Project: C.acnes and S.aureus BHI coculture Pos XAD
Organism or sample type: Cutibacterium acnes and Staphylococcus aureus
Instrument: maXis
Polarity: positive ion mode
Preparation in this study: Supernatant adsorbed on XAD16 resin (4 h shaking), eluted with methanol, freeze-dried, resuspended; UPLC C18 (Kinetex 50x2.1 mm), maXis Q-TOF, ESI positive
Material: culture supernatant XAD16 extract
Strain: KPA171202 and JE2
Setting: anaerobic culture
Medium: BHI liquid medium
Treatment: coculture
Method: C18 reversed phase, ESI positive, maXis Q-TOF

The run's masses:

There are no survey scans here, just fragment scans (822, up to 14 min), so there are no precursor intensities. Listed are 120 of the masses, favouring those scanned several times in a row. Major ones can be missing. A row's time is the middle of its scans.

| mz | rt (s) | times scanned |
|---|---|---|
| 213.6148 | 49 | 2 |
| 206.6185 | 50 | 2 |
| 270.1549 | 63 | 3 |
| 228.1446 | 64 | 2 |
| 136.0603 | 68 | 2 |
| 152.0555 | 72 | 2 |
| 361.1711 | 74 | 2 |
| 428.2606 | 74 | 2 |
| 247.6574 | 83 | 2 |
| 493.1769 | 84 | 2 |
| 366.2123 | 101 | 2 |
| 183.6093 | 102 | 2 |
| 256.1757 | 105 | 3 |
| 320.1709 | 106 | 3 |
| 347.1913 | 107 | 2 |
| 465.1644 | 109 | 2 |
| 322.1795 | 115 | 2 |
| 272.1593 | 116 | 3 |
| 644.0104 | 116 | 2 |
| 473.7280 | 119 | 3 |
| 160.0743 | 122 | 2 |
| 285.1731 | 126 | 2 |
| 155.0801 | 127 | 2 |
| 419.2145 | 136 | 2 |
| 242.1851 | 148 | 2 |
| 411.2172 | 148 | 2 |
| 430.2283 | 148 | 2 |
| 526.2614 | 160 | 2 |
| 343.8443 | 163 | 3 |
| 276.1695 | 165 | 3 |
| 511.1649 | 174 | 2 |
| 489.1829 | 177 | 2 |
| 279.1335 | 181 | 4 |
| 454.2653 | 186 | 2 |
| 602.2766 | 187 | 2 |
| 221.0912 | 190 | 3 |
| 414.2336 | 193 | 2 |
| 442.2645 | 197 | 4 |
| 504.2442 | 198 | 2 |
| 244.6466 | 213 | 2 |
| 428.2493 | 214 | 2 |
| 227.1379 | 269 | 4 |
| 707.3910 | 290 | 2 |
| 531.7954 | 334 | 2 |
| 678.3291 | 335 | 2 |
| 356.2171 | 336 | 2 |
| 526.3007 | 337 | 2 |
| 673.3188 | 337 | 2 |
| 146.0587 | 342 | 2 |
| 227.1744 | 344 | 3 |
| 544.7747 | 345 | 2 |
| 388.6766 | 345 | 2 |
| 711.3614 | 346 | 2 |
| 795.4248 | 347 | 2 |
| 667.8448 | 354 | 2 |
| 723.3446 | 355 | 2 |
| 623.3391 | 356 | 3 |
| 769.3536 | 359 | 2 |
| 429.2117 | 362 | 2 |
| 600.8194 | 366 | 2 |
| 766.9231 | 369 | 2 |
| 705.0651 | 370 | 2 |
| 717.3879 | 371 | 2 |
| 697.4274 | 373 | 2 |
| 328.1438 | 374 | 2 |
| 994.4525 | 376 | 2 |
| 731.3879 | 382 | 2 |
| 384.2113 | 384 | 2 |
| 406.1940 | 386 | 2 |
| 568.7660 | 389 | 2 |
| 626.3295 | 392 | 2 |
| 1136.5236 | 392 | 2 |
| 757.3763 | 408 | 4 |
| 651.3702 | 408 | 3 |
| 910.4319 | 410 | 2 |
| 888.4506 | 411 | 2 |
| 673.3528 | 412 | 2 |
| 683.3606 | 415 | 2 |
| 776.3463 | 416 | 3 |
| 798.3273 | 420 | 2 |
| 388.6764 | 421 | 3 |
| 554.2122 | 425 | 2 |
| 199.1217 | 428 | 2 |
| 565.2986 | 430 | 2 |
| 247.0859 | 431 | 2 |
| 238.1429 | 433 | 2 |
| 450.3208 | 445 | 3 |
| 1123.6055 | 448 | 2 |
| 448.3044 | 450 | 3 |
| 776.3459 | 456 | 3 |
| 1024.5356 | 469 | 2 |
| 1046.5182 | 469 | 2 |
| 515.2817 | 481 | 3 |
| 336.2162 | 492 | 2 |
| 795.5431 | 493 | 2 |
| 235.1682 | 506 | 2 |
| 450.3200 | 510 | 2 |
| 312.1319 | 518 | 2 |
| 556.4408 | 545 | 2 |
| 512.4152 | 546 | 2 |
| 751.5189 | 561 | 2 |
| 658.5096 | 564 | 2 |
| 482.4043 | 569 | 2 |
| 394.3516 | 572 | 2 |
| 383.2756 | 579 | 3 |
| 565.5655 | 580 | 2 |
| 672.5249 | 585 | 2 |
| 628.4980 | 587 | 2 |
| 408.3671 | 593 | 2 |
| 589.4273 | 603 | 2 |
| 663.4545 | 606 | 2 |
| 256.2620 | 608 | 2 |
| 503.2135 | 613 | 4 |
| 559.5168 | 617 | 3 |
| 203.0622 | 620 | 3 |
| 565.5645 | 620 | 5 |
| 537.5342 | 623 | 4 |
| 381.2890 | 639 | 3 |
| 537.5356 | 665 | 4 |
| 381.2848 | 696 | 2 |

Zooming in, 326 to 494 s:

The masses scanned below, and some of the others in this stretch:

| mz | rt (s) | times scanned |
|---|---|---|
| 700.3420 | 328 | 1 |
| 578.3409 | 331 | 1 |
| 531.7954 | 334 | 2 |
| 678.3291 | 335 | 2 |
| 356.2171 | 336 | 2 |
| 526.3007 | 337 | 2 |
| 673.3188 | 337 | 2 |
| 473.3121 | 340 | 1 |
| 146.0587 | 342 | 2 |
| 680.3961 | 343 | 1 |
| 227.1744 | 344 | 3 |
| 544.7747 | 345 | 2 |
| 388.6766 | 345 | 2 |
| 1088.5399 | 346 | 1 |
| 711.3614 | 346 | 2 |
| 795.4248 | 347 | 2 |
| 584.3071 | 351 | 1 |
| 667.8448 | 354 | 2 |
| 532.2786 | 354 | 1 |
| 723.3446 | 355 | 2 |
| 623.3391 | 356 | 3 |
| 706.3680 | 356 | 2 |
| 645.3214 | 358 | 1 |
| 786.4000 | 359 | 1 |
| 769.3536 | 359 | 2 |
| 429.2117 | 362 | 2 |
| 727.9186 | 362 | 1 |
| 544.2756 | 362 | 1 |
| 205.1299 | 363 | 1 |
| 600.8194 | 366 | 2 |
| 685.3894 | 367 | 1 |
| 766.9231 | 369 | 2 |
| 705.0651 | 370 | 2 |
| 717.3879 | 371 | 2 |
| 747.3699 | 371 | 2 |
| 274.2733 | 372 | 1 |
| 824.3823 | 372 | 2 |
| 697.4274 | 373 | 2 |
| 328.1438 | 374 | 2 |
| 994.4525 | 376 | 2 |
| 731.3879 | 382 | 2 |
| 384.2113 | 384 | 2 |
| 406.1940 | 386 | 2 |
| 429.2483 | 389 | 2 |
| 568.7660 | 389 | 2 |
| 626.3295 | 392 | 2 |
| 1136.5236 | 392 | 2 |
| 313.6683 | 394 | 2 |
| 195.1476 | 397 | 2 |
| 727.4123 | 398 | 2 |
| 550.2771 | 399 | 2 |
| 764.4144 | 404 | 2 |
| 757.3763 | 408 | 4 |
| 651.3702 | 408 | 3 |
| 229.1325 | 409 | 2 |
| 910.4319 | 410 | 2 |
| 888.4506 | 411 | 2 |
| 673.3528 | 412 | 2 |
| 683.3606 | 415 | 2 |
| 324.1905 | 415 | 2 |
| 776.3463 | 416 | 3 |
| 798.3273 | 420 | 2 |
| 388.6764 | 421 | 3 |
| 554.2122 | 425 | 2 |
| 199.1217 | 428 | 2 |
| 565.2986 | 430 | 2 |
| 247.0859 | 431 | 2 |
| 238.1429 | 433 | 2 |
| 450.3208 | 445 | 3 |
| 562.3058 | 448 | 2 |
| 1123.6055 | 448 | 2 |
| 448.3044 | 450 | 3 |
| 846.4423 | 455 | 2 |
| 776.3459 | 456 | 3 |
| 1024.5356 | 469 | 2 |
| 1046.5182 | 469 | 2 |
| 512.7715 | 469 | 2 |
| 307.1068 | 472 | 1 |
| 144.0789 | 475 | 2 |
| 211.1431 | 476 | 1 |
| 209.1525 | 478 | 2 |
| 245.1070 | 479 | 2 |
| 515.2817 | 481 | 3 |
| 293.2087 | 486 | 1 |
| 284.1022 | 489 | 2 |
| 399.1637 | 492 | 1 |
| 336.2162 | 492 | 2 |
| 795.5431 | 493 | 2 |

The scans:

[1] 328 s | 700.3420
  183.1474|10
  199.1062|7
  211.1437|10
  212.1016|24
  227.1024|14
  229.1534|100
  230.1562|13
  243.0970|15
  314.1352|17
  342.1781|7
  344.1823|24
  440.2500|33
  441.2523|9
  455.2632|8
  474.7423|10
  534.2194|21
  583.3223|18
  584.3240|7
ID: No annotation.

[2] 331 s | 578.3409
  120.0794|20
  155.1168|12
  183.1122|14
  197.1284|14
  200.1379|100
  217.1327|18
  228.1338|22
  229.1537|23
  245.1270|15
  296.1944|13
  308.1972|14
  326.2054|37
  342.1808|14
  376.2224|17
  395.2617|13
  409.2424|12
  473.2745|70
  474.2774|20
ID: By mass alone: 155.1168 C8H15N2O+, 120.0794 C8H10N+. Commonly read as 120.0794 (phenylalanine immonium), though other structures fit.

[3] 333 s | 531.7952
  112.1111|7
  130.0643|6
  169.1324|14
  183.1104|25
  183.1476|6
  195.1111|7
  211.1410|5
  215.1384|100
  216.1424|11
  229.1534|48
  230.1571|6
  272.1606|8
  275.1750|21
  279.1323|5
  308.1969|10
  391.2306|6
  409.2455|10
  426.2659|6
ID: By mass alone: 169.1324 C9H17N2O+, 130.0643 C9H8N+, 112.1111 C7H14N+.

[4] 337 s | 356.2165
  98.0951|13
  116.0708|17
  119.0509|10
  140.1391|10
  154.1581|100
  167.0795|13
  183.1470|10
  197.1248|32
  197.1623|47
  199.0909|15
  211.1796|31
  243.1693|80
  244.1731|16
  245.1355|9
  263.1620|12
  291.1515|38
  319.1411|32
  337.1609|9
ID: Composition C17H30N3O5+; not identified further. A better scan would help confirm this.

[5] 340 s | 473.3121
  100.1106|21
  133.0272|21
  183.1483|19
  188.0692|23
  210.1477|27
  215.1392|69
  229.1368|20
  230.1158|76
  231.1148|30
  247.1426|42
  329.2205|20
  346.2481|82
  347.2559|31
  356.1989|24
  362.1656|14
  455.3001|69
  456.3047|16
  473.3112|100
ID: Mass differences fit H2O to 455.3001. By mass alone: 100.1106 C6H14N+. Formula candidates: C29H42N2NaO2+ 0.23.

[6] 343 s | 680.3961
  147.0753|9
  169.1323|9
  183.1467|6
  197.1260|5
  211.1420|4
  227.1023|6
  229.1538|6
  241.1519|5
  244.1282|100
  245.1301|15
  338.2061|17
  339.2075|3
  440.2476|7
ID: Likely formula C32H53N7O9 ([M+H]+, ion C32H54N7O9+).
Assigned peaks:
  440.2476: C20H34N5O6+
  338.2061: C18H24N7+
  244.1282: C11H14N7+
  241.1519: C12H21N2O3+
  227.1023: C11H11N6+
  197.1260: C10H17N2O2+
  183.1467: C10H19N2O+
  169.1323: C9H17N2O+
  147.0753: C5H11N2O3+

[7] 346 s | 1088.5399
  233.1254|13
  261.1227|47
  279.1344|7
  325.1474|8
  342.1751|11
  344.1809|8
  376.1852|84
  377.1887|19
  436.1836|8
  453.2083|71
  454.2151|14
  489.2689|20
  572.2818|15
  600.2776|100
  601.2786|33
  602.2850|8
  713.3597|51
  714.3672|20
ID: Tentative composition C53H74N11O14+.
Assigned peaks:
  344.1809: C16H22N7O2+
  261.1227: C17H15N3+•

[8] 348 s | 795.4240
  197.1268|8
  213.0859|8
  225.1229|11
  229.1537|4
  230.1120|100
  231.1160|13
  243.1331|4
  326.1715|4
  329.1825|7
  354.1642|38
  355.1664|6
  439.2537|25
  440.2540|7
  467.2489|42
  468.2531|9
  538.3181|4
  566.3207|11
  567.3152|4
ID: Likely formula C36H58N8O12 ([M+H]+, ion C36H59N8O12+).
Assigned peaks:
  329.1825: C19H25N2O3+
  229.1537: C11H21N2O3+
  197.1268: C10H17N2O2+
Chance of each structure for C36H58N8O12 [M+H]+:
  CCC(C)C(NC(=O)C(CCC(=O)O)NC(=O)C(CC(C)C)NC(=O)C1CCC(=O)N1)C(=O)NC(C(=O)N1CCCC1C(=O)NC(CC(N)=O)C(=O)O)C(C)C (in silico): 0.08
  CCC(C)C(NC(=O)C1CCC(=O)N1)C(=O)NC(CCC(=O)O)C(=O)NC(C(=O)NC(C(=O)N1CCCC1C(=O)NC(CC(N)=O)C(=O)O)C(C)C)C(C)CC (in silico): 0.03
  none of these: 0.89

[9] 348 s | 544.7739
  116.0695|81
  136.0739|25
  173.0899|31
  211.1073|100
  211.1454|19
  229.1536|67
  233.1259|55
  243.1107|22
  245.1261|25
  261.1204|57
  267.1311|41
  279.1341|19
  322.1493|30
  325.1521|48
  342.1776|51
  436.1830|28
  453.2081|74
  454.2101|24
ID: By mass alone: 173.0899 C7H13N2O3+, 116.0695 C5H10NO2+.

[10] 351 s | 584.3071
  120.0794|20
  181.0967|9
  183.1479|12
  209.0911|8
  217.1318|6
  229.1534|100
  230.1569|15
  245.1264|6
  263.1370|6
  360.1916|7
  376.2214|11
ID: Likely formula C30H41N5O7 ([M+H]+, ion C30H42N5O7+). Class: Polypeptides.
Assigned peaks:
  263.1370: C14H19N2O3+
  245.1264: C14H17N2O2+
  229.1534: C11H21N2O3+
  217.1318: C13H17N2O+
  209.0911: C10H13N2O3+
  183.1479: C10H19N2O+
  120.0794: C8H10N+

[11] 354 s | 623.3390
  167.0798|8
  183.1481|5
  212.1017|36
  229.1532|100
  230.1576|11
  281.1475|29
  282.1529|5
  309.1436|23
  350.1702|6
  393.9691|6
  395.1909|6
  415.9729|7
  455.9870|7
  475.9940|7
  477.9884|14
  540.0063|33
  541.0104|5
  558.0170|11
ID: Tentative composition C29H47N6O9+.
Assigned peaks:
  309.1436: C16H17N6O+
  229.1532: C11H21N2O3+
  212.1017: C9H14N3O3+
  183.1481: C10H19N2O+
  167.0798: C8H11N2O2+

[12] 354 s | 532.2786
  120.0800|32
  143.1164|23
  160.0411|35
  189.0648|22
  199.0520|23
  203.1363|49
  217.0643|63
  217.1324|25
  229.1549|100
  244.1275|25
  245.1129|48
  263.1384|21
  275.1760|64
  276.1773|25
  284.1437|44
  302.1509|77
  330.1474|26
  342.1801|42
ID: By mass alone: 143.1164 C7H15N2O+, 120.0800 C8H10N+. Commonly read as 120.0800 (phenylalanine immonium), though other structures fit.

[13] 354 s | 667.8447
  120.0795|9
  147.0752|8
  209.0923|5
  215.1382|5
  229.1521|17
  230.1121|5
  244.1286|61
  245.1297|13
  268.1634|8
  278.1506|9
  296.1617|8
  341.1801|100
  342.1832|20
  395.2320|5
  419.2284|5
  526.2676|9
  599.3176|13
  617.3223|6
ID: By mass alone: 147.0752 C5H11N2O3+, 120.0795 C8H10N+.

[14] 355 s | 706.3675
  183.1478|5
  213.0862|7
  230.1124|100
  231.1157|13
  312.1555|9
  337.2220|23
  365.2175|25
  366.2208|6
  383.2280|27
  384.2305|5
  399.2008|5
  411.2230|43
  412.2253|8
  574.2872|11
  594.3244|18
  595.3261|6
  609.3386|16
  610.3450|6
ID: Formula candidates: C37H53N3NaO9+ 0.13.

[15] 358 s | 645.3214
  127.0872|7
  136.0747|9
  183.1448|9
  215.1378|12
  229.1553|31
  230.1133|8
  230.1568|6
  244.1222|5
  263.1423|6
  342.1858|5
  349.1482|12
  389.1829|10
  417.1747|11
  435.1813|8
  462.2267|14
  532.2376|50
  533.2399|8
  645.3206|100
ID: By mass alone: 136.0747 C8H10NO+. Commonly read as 136.0747 (tyrosine immonium), though other structures fit.

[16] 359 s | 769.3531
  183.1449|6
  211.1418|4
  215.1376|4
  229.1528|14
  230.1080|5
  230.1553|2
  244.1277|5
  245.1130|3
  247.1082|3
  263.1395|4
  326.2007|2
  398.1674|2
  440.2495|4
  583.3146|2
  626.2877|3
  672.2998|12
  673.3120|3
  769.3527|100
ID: No annotation.

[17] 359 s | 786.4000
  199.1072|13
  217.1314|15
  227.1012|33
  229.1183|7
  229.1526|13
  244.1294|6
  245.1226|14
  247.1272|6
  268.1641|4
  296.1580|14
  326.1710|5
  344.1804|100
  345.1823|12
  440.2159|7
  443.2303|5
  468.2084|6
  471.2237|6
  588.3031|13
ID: Likely formula C38H55N7O11 ([M+H]+, ion C38H56N7O11+).
Assigned peaks:
  468.2084: C25H30N3O6+
  344.1804: C16H22N7O2+
  268.1641: C13H22N3O3+
  245.1226: C9H17N4O4+
  229.1526: C11H21N2O3+
  229.1183: C11H13N6+
  217.1314: C13H17N2O+

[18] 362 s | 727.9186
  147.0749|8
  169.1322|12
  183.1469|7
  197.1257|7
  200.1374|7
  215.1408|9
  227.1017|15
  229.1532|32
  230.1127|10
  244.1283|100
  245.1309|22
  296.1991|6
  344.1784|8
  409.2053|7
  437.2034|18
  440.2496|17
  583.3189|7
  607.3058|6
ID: By mass alone: 169.1322 C9H17N2O+, 147.0749 C5H11N2O3+.

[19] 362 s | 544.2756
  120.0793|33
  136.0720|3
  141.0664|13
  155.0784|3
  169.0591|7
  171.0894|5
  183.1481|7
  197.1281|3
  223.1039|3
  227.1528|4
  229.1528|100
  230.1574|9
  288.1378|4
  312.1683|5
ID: Likely formula C27H37N5O7 ([M+H]+, ion C27H38N5O7+).
Assigned peaks:
  312.1683: C18H22N3O2+
  229.1528: C11H21N2O3+
  183.1481: C10H19N2O+
  171.0894: C11H11N2+
  169.0591: C7H9N2O3+
  120.0793: C8H10N+

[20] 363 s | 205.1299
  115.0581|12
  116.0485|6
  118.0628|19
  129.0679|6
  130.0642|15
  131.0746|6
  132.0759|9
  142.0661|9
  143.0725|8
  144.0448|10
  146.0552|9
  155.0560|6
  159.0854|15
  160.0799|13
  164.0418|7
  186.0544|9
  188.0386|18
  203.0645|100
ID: Tentative composition C10H18N2NaO+. Another ion of the same compound would help confirm this. Some main peaks are unassigned, so the spectrum may be mixed.

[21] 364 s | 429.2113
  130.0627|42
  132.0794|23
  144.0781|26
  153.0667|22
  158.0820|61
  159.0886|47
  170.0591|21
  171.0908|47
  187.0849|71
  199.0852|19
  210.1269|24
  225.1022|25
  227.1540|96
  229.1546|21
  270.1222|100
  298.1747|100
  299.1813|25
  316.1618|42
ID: Likely calcium adduct ion: CaC18H35N3O6+.

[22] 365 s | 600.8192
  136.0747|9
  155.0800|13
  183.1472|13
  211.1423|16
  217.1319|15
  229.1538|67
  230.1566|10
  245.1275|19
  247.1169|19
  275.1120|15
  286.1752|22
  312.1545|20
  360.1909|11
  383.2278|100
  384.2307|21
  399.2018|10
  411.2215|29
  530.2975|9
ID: By mass alone: 155.0800 C7H11N2O2+, 136.0747 C8H10NO+.

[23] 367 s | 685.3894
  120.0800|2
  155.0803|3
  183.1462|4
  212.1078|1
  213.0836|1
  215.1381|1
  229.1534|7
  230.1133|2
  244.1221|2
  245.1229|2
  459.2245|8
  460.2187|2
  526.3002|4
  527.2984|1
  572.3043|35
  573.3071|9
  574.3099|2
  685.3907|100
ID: By mass alone: 155.0803 C7H11N2O2+, 120.0800 C8H10N+.

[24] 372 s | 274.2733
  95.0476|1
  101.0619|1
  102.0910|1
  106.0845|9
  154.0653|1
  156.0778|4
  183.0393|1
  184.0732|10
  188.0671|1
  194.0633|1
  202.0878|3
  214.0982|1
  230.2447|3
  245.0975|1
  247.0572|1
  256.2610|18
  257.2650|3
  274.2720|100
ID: Mass differences fit H2O to 256.2610. By mass alone: 102.0910 C5H12NO+.

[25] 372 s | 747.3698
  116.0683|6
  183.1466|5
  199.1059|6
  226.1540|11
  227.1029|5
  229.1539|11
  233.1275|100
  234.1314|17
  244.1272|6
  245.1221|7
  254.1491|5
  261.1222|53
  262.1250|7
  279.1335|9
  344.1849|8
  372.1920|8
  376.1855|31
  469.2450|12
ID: Likely formula C39H50N6O9 ([M+H]+, ion C39H51N6O9+).

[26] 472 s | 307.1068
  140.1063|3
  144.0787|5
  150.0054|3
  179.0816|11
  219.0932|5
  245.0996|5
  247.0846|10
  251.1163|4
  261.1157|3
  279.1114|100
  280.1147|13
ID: Tentative composition C18H15N2O3+.
Assigned peaks:
  279.1114: C17H15N2O2+
  251.1163: C16H15N2O+
  247.0846: C16H11N2O+
  144.0787: C10H10N+

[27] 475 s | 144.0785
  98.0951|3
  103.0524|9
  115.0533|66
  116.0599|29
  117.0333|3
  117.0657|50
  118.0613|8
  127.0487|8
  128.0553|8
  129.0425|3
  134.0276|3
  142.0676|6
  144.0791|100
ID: By mass alone: 115.0533 C9H7+.

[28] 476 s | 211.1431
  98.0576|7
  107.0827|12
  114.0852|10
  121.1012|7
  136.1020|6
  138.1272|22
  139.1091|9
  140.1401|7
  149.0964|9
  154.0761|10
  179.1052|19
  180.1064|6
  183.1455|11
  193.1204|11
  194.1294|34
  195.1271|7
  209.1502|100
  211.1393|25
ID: Tentative composition C11H19N2O2+. The call may need more than this one scan. Some main peaks are unassigned, so the spectrum may be mixed.

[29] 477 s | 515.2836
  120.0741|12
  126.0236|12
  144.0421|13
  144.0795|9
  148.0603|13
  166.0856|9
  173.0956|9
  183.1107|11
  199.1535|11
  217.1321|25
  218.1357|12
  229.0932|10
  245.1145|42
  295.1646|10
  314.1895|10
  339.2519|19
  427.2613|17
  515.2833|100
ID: Mass differences fit C6H8O6 to 339.2519. By mass alone: 148.0603 C6H6N5+, 144.0795 C10H10N+.

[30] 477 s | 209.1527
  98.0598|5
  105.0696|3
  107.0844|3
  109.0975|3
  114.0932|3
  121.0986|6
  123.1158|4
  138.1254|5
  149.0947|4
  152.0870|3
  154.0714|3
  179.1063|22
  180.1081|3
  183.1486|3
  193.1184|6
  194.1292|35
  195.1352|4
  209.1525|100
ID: Composition C13H21O2+; not identified further. A better scan would help confirm this.

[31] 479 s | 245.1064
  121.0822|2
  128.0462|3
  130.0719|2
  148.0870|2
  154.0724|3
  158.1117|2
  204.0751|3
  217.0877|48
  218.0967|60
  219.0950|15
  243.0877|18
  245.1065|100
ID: Composition C17H13N2+; not identified further. A better scan would help confirm this.

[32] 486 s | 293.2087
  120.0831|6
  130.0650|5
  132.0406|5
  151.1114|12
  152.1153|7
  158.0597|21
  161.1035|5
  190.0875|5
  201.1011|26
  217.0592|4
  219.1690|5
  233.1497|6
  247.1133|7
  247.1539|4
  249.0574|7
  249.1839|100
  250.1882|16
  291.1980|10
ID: Tentative composition C18H29O3+. A better scan would help confirm this.

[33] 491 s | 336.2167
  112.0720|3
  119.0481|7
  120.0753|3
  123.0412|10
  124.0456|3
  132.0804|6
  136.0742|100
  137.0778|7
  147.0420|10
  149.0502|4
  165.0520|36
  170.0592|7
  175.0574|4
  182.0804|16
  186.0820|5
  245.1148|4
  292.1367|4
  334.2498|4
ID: Tentatively C10:0 N-Acyl Tyrosine, CCCCCCCCCC(=O)NC(Cc1ccc(O)cc1)C(=O)O or a related isomer (C19H29NO4, [M+H]+). A better scan would help confirm this.
Assigned peaks:
  182.0804: C9H12NO3+
  170.0592: C11H8NO+
  147.0420: C9H7O2+
  136.0742: C8H10NO+
  132.0804: C9H10N+
  119.0481: C8H7O+
Chance of each structure for C19H29NO4 [M+H]+:
  C10:0 N-Acyl Tyrosine, CCCCCCCCCC(=O)NC(Cc1ccc(O)cc1)C(=O)O: 0.39
  none of these: 0.61

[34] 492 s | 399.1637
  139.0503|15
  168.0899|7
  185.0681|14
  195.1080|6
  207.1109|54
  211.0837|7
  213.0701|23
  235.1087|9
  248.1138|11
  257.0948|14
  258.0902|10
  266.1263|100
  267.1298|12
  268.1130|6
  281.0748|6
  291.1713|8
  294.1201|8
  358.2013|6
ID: Likely formula C20H22N4O5 ([M+H]+, ion C20H23N4O5+). A better scan would help confirm this.
Assigned peaks:
  294.1201: C17H16N3O2+
  266.1263: C16H16N3O+
  258.0902: C18H12NO+
  248.1138: C13H16N2O3+•
  207.1109: C11H15N2O2+
  195.1080: C5H15N4O4+
Chance of each structure for C20H22N4O5 [M+H]+:
  CC(C)C(NC(=O)c1cc2c(cn1)[nH]c1ccccc12)C(=O)NC(CO)C(=O)O (in silico): 0.17
  none of these: 0.83

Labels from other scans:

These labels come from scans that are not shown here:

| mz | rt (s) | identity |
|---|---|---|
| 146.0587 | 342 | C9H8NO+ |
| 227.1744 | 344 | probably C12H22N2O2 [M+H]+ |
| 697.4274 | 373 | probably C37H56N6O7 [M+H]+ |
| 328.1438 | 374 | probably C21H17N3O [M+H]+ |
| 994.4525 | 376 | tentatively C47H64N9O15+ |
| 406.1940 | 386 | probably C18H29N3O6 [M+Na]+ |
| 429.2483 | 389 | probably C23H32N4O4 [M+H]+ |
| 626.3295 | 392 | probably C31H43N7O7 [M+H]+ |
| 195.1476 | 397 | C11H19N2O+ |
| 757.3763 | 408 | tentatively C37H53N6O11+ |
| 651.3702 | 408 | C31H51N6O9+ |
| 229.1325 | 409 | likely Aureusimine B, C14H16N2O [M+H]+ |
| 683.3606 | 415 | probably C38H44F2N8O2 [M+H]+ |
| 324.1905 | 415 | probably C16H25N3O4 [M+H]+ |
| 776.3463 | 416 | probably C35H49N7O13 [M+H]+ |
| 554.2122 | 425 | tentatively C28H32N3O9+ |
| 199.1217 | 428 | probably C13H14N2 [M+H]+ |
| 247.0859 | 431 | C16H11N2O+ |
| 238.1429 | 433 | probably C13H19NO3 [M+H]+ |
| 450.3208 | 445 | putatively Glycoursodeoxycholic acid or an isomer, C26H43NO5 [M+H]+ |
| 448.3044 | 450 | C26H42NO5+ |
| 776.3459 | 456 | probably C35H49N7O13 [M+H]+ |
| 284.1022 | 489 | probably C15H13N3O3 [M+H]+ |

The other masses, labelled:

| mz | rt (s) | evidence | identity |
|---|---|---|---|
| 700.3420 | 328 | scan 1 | unassigned |
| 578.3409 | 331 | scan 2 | unassigned |
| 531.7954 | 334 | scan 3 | unassigned |
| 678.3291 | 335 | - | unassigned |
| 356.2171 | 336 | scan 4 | probably C17H30N3O5+ |
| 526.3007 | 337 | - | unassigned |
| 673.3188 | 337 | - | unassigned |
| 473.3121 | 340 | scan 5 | unassigned |
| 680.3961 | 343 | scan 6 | probably C32H53N7O9 [M+H]+ |
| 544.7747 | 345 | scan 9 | unassigned |
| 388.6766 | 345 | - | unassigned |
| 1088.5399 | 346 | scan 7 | tentatively C53H74N11O14+ |
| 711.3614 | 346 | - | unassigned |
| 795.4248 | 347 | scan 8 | probably C36H58N8O12 [M+H]+ |
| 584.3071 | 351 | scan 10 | probably C30H41N5O7 [M+H]+ |
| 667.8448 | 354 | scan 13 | unassigned |
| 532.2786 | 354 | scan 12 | unassigned |
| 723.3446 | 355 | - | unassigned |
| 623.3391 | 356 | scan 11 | tentatively C29H47N6O9+ |
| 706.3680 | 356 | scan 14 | unassigned |
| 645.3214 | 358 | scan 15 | unassigned |
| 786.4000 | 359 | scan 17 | probably C38H55N7O11 [M+H]+ |
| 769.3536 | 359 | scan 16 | unassigned |
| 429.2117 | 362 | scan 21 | probably a calcium adduct ion |
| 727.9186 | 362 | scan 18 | unassigned |
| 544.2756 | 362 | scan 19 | probably C27H37N5O7 [M+H]+ |
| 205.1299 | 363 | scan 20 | tentatively C10H18N2NaO+ (the spectrum may be mixed) |
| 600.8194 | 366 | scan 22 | unassigned |
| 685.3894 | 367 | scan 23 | unassigned |
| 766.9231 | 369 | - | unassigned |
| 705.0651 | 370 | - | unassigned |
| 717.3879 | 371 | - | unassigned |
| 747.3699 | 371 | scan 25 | probably C39H50N6O9 [M+H]+ |
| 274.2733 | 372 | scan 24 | unassigned |
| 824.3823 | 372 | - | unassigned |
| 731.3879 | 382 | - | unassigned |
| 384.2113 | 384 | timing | probably [M+H]+ of the molecule that gives 406.1940 (C18H29N3O6) |
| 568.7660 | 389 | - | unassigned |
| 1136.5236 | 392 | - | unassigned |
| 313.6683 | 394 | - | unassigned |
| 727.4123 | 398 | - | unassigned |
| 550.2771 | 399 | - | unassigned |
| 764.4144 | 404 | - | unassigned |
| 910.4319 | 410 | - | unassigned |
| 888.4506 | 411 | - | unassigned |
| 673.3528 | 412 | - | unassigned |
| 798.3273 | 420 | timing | probably [M+Na]+ of the molecule that gives 776.3463 (C35H49N7O13) |
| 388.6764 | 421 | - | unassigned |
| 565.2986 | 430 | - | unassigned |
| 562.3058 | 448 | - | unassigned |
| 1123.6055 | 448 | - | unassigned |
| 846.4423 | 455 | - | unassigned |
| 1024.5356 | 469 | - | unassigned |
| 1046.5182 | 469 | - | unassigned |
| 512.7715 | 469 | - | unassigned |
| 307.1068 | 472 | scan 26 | tentatively C18H15N2O3+ |
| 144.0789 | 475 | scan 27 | unassigned |
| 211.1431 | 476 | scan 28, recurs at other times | tentatively C11H19N2O2+ (the spectrum may be mixed) (perhaps background, or a peak's tail) |
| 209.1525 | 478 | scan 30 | probably C13H21O2+ |
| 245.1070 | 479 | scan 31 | probably C17H13N2+ |
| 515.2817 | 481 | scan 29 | unassigned |
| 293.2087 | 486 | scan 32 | tentatively C18H29O3+ |
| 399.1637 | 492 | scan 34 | probably C20H22N4O5 [M+H]+ |
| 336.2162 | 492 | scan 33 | tentatively C10:0 N-Acyl Tyrosine or an isomer, C19H29NO4 [M+H]+ |
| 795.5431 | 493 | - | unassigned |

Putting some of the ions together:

- At 386 s, 2 masses probably come from one molecule, C18H29N3O6: 406.1940 [M+Na]+ and 384.2113 [M+H]+.
- At 416 s, 2 masses probably come from one molecule, C35H49N7O13: 776.3463 [M+H]+ and 798.3273 [M+Na]+.